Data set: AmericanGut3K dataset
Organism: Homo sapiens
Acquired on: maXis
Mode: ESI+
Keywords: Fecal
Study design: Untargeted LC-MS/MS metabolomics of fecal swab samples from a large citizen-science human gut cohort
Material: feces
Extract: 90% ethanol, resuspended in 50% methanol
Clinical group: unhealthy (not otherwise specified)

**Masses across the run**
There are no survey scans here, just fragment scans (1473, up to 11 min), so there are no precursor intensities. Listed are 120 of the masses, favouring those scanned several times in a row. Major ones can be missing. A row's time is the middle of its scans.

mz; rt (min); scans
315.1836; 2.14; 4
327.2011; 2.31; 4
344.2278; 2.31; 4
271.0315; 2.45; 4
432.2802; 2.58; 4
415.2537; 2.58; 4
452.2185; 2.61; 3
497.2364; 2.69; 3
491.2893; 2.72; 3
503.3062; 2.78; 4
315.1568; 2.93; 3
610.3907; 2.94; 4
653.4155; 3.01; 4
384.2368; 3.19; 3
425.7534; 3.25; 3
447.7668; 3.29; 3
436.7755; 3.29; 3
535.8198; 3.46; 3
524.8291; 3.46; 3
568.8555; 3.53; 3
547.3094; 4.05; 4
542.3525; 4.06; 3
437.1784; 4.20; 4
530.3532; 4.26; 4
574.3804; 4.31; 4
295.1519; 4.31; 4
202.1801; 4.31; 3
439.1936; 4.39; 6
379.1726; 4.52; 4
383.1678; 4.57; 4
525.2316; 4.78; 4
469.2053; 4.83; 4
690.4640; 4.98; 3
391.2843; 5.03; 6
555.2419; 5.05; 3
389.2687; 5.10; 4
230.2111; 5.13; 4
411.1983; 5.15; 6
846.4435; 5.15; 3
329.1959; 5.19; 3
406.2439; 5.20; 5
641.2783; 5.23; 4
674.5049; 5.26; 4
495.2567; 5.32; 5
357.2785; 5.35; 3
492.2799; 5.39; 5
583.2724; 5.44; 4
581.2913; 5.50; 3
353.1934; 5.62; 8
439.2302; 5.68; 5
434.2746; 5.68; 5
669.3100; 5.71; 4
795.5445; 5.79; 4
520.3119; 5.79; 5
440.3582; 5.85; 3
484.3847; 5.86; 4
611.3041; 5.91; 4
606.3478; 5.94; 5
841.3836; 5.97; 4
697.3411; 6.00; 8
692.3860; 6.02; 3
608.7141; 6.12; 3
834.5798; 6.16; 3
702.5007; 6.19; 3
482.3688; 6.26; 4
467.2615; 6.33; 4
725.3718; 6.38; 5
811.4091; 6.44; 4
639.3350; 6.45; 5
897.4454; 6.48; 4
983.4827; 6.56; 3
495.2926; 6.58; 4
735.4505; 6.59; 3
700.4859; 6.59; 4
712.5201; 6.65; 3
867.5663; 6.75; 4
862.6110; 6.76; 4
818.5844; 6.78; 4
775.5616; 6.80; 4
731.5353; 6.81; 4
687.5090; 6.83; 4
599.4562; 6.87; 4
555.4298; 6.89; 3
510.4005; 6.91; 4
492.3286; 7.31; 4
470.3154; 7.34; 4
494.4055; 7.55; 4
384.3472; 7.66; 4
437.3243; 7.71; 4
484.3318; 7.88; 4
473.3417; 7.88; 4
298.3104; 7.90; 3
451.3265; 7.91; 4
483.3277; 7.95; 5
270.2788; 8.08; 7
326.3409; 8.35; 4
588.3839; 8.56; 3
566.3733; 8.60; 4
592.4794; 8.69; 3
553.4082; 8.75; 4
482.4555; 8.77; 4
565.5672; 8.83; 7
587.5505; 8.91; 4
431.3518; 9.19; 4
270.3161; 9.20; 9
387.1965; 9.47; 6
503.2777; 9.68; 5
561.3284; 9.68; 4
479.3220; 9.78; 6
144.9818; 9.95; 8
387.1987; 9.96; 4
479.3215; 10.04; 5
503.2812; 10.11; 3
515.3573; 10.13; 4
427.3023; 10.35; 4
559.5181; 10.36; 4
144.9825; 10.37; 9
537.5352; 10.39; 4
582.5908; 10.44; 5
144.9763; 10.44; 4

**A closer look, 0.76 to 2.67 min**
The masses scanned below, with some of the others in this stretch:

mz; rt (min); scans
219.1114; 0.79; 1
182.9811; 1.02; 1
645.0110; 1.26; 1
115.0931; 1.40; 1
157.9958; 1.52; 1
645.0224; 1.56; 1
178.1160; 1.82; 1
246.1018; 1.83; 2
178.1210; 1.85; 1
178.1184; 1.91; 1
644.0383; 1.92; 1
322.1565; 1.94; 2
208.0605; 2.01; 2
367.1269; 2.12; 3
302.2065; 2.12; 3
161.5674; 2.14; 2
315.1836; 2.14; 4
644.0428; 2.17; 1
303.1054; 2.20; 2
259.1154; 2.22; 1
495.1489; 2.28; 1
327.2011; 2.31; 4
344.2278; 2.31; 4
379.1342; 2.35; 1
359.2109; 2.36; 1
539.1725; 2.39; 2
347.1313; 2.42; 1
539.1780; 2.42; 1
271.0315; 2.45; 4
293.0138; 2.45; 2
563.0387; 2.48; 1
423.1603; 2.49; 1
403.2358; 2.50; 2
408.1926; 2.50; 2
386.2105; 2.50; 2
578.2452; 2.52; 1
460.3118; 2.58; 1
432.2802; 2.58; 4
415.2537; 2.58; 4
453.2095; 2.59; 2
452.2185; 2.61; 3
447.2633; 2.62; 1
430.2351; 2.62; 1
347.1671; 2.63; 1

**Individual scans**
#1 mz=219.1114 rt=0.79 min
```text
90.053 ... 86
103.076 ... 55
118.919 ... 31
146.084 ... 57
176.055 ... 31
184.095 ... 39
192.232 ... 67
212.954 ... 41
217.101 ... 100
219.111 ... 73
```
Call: Best ion formula, uncertain: C12H15N2O2+. This scan alone may not settle the call.

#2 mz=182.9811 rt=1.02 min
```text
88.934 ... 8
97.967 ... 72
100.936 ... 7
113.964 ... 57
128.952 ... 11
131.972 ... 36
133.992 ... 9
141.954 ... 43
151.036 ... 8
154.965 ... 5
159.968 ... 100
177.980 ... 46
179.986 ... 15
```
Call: Likely inorganic or metal-containing ion.

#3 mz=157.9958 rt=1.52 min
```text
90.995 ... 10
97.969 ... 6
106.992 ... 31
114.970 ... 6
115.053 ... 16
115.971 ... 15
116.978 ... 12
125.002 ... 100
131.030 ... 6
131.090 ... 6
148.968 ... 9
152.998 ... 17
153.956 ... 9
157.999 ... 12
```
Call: Likely inorganic or metal-containing ion. This scan alone may not settle the call.

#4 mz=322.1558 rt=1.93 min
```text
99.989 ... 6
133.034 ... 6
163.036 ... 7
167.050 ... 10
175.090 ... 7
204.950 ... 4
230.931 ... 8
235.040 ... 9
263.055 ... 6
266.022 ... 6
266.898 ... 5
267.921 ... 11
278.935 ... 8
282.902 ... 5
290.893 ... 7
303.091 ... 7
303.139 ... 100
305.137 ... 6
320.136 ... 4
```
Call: Best ion formula, uncertain: C19H20N3O2+. This scan alone may not settle the call.

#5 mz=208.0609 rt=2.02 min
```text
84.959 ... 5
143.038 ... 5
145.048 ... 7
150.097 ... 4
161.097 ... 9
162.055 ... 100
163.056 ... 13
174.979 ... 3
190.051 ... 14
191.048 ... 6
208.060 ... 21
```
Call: Ion C10H10NO4+, likely [M+H]+ of C10H9NO4; structure open. This scan alone may not settle the call.
Candidates for C10H9NO4 [M+H]+, with the chance of each: 2-(6-hydroxy-2-oxo-1,3-dihydroindol-3-yl)acetic acid, O=C(O)CC1C(=O)Nc2cc(O)ccc21 7%; 2-(7-hydroxy-2-oxo-1,3-dihydroindol-3-yl)acetic acid, O=C(O)CC1C(=O)Nc2c(O)cccc21 6%; 2-(5-hydroxy-2-oxo-1,3-dihydroindol-3-yl)acetic acid, O=C(O)CC1C(=O)Nc2ccc(O)cc21 (in silico) 4%; not listed 83%
Annotated peaks: 162.055 C9H8NO2+ loss of CH2O2; 208.060 C10H10NO4+ (precursor)

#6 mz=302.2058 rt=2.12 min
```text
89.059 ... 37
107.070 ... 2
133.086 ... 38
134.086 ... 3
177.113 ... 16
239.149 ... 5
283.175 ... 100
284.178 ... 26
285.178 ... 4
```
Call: Probably not a sample metabolite as such: magnesium adduct ion, MgC16H31O2Na+.

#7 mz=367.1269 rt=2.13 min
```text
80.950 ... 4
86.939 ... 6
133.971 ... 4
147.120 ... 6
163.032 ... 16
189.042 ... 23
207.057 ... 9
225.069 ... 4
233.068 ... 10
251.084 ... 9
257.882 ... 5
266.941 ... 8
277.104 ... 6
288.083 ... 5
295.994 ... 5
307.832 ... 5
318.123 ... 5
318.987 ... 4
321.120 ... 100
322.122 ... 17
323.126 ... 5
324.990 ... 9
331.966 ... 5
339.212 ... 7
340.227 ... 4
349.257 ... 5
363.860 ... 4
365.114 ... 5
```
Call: Best ion formula, uncertain: C20H19N2O5+. This scan alone may not settle the call.

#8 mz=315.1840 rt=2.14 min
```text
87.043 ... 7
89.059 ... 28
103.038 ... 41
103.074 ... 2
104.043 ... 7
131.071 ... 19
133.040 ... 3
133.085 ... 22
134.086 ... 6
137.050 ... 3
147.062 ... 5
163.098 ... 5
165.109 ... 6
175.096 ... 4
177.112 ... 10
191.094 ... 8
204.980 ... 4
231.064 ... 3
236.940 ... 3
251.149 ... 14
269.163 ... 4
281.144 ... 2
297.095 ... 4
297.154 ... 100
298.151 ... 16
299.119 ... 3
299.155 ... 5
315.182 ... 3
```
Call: Probably not a sample metabolite as such: magnesium adduct ion, MgC15H31O3S+.

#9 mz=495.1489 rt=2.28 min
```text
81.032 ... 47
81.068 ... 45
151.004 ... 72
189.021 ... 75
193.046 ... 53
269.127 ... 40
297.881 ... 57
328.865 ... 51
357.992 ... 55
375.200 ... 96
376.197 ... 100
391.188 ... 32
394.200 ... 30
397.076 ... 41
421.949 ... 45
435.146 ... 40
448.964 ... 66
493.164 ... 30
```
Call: Best ion formula, uncertain: C19H28KN4O9+. Another ion of the same compound would help confirm this.

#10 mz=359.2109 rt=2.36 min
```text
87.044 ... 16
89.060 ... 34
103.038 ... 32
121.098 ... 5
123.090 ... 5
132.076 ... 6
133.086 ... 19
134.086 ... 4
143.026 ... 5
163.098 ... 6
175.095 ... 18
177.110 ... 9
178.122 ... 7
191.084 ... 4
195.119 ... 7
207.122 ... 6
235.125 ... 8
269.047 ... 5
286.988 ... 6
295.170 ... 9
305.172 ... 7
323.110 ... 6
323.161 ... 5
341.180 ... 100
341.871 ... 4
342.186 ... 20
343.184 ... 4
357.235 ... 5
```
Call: Fragments with one fitting formula: 89.060 C4H9O2+, 87.044 C4H7O2+.

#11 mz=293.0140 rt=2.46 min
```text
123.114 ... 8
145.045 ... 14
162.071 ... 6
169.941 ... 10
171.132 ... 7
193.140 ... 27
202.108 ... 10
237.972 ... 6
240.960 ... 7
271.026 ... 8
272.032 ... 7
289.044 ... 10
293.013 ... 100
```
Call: Ion formula C9H10N4NaO2S2+; adduct and structure open. Another ion of the same compound would help confirm this.

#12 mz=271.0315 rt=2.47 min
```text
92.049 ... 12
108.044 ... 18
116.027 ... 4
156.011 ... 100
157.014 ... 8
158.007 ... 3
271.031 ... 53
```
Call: Level 2: sulfamethizole | C9H10N4O2S2 | [M+H]+ | n1nc(NS(=O)(=O)c2ccc(N)cc2)sc1C. Compound class: Benzene and substituted derivatives.
Annotated peaks: 92.049 C6H6N+ from *c1ccc(N)cc1; 108.044 C6H6NO+ loss of C3H5N3OS2; 116.027 C3H6N3S+ loss of C6H5NO2S; 156.011 C6H6NO2S+ from *S(=O)(=O)c1ccc(N)cc1; 271.031 C9H11N4O2S2+ (precursor)

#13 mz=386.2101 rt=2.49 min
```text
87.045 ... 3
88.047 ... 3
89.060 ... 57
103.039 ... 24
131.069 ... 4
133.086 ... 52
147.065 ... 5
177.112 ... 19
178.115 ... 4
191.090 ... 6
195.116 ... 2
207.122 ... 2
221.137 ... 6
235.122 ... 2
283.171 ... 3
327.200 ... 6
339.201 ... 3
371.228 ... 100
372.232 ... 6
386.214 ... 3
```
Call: Probably not a sample metabolite as such: magnesium adduct ion, MgC13H34N2O9+. This scan alone may not settle the call.

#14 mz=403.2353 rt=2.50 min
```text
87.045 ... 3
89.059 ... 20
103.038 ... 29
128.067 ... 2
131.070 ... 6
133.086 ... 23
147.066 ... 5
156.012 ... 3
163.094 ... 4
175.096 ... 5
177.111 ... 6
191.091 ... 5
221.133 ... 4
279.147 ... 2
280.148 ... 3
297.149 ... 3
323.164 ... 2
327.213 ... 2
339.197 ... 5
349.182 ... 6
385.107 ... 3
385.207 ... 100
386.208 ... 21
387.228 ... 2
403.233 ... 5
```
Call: Probably not a sample metabolite as such: magnesium adduct ion, MgC14H36N4O6Na+.

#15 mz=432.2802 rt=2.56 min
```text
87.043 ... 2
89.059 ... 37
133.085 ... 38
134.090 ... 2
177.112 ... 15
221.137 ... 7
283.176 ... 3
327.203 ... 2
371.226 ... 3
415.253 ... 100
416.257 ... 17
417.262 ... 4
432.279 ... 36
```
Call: [M+NH4]+ of C18H38O10, probably Nonaethylene glycol, OCCOCCOCCOCCOCCOCCOCCOCCOCCO. Class: Organooxygen compounds.
Candidates for C18H38O10 [M+NH4]+, with the chance of each: Nonaethylene glycol, OCCOCCOCCOCCOCCOCCOCCOCCOCCO 87%; not listed 13%
Annotated peaks: 89.059 C4H9O2+ from *CCOCCO; 133.085 C6H13O3+ from *CCOCCOCCO; 177.112 C8H17O4+ from *CCOCCOCCOCCO; 221.137 C10H21O5+ from *CCOCCOCCOCCOCCO; 415.253 C18H39O10+ loss of NH3; 432.279 C18H42NO10+ (precursor)

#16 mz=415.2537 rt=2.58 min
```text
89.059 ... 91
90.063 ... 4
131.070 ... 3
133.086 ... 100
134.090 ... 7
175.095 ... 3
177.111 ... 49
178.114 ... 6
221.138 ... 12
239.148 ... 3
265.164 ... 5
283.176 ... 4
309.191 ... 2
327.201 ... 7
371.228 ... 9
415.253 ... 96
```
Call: Comes out with scan 15, and the two masses fit one molecule, C18H38O10, as [M+NH4]+ there and [M+H]+ here. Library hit: Nonaethylene glycol; C18H38O10; [M+H]+; OCCOCCOCCOCCOCCOCCOCCOCCOCCO. Belongs to Organooxygen compounds.
Annotated peaks: 89.059 C4H9O2+ from *CCOCCO; 131.070 C6H11O3+; 133.086 C6H13O3+ from *CCOCCOCCO; 177.111 C8H17O4+ from *CCOCCOCCOCCO; 221.138 C10H21O5+ from *CCOCCOCCOCCOCCO; 239.148 C10H23O6+ from *OCCOCCOCCOCCOCCO; 265.164 C12H25O6+ from *CCOCCOCCOCCOCCOCCO; 283.176 C12H27O7+ from *OCCOCCOCCOCCOCCOCCO; 309.191 C14H29O7+ from *CCOCCOCCOCCOCCOCCOCCO; 327.201 C14H31O8+ from *OCCOCCOCCOCCOCCOCCOCCO; 371.228 C16H35O9+ loss of C2H4O; 415.253 C18H39O10+ (precursor)

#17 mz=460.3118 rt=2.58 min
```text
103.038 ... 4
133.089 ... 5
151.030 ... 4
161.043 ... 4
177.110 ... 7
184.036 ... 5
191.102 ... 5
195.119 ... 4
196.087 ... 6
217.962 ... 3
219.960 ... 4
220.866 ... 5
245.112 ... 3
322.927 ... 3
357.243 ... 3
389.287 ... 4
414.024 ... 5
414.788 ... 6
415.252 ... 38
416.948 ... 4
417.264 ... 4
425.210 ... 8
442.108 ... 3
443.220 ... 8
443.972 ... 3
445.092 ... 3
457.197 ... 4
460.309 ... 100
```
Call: Best ion formula, uncertain: C20H46NO10+. This scan alone may not settle the call.

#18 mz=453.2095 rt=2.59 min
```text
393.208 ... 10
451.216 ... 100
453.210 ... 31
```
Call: Appears at about the same time as scan 15, and the two masses fit one molecule, C18H38O10, as [M+NH4]+ there and [M+K]+ here. The ion is then C18H38KO10+.

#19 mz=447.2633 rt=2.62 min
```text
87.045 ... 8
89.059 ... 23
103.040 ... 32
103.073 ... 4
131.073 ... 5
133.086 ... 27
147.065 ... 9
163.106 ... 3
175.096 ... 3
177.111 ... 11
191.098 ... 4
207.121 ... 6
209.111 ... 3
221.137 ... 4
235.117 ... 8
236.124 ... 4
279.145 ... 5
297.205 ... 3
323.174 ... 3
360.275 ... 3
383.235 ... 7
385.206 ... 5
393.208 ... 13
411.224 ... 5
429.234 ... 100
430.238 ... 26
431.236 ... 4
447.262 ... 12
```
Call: Fragments with one fitting formula: 133.086 C6H13O3+, 103.040 C4H7O3+, 89.059 C4H9O2+, 87.045 C4H7O2+.

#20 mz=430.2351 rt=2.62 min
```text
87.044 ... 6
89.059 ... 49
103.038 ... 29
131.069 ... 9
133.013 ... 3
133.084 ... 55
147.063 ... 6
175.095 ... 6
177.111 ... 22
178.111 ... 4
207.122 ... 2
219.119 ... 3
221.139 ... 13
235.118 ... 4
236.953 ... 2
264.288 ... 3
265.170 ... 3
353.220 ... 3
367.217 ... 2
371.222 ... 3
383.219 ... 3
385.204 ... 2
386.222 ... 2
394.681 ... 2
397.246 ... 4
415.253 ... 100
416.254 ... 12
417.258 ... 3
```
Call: Fragments with one fitting formula: 103.038 C4H7O3+, 89.059 C4H9O2+, 87.044 C4H7O2+.

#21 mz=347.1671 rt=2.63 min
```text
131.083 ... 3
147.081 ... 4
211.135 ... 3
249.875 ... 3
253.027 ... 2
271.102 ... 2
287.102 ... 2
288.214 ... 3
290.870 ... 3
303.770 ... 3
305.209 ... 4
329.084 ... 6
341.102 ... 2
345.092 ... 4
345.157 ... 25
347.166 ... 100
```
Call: Best ion formula, uncertain: C14H28NaO8+. Another ion of the same compound would help confirm this.

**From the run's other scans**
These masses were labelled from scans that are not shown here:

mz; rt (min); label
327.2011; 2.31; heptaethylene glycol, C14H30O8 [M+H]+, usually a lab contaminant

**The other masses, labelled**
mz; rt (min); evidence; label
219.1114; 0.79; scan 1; tentatively C12H15N2O2+
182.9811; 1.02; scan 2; probably an inorganic or metal-containing ion
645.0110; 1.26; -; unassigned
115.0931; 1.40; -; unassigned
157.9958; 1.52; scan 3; probably an inorganic or metal-containing ion
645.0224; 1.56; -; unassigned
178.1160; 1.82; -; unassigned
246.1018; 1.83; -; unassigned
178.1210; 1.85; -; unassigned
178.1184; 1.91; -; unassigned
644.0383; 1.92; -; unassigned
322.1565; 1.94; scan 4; tentatively C19H20N3O2+
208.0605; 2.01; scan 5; probably C10H9NO4 [M+H]+
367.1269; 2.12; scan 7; tentatively C20H19N2O5+
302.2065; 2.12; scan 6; probably a magnesium adduct ion
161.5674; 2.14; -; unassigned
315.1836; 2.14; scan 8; probably a magnesium adduct ion, in a PEG-type series, so probably a contaminant
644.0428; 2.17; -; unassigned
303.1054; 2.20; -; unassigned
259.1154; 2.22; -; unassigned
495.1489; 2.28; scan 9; tentatively C19H28KN4O9+
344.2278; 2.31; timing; probably [M+NH4]+ of the molecule that gives 327.2011 (heptaethylene glycol), usually a lab contaminant
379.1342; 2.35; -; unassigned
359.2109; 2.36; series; probably an ethoxylated polymer, in a series with steps of C2H4O
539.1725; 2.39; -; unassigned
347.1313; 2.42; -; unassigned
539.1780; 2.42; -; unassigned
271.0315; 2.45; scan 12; putatively sulfamethizole, C9H10N4O2S2 [M+H]+, often an added standard
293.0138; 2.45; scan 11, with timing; probably [M+Na]+ of the molecule that gives 271.0315 (putatively sulfamethizole), often an added standard
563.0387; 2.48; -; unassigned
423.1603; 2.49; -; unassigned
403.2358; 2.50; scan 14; probably a magnesium adduct ion, in a PEG-type series, so probably a contaminant
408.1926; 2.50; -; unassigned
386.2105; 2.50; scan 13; probably a magnesium adduct ion
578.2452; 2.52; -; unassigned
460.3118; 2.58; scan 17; tentatively C20H46NO10+
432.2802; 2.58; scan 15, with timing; probably [M+NH4]+ of the molecule that gives 415.2537 (putatively Nonaethylene glycol), usually a lab contaminant
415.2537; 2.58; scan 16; putatively Nonaethylene glycol, C18H38O10 [M+H]+, usually a lab contaminant
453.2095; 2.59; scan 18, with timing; probably [M+K]+ of the molecule that gives 415.2537 (putatively Nonaethylene glycol), usually a lab contaminant
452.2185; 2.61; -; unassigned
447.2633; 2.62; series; probably an ethoxylated polymer, in a series with steps of C2H4O
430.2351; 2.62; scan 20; unassigned
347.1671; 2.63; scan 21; tentatively C14H28NaO8+

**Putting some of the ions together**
- At 2.31 min, 2 masses probably come from one molecule, heptaethylene glycol (C14H30O8), usually a lab contaminant: 327.2011 [M+H]+ and 344.2278 [M+NH4]+.
- At 2.45 min, 2 masses probably come from one molecule, putatively sulfamethizole (C9H10N4O2S2), often an added standard: 271.0315 [M+H]+ and 293.0138 [M+Na]+.
- At 2.58 min, 3 masses probably come from one molecule, putatively Nonaethylene glycol (C18H38O10), usually a lab contaminant: 415.2537 [M+H]+, 432.2802 [M+NH4]+ and 453.2095 [M+K]+.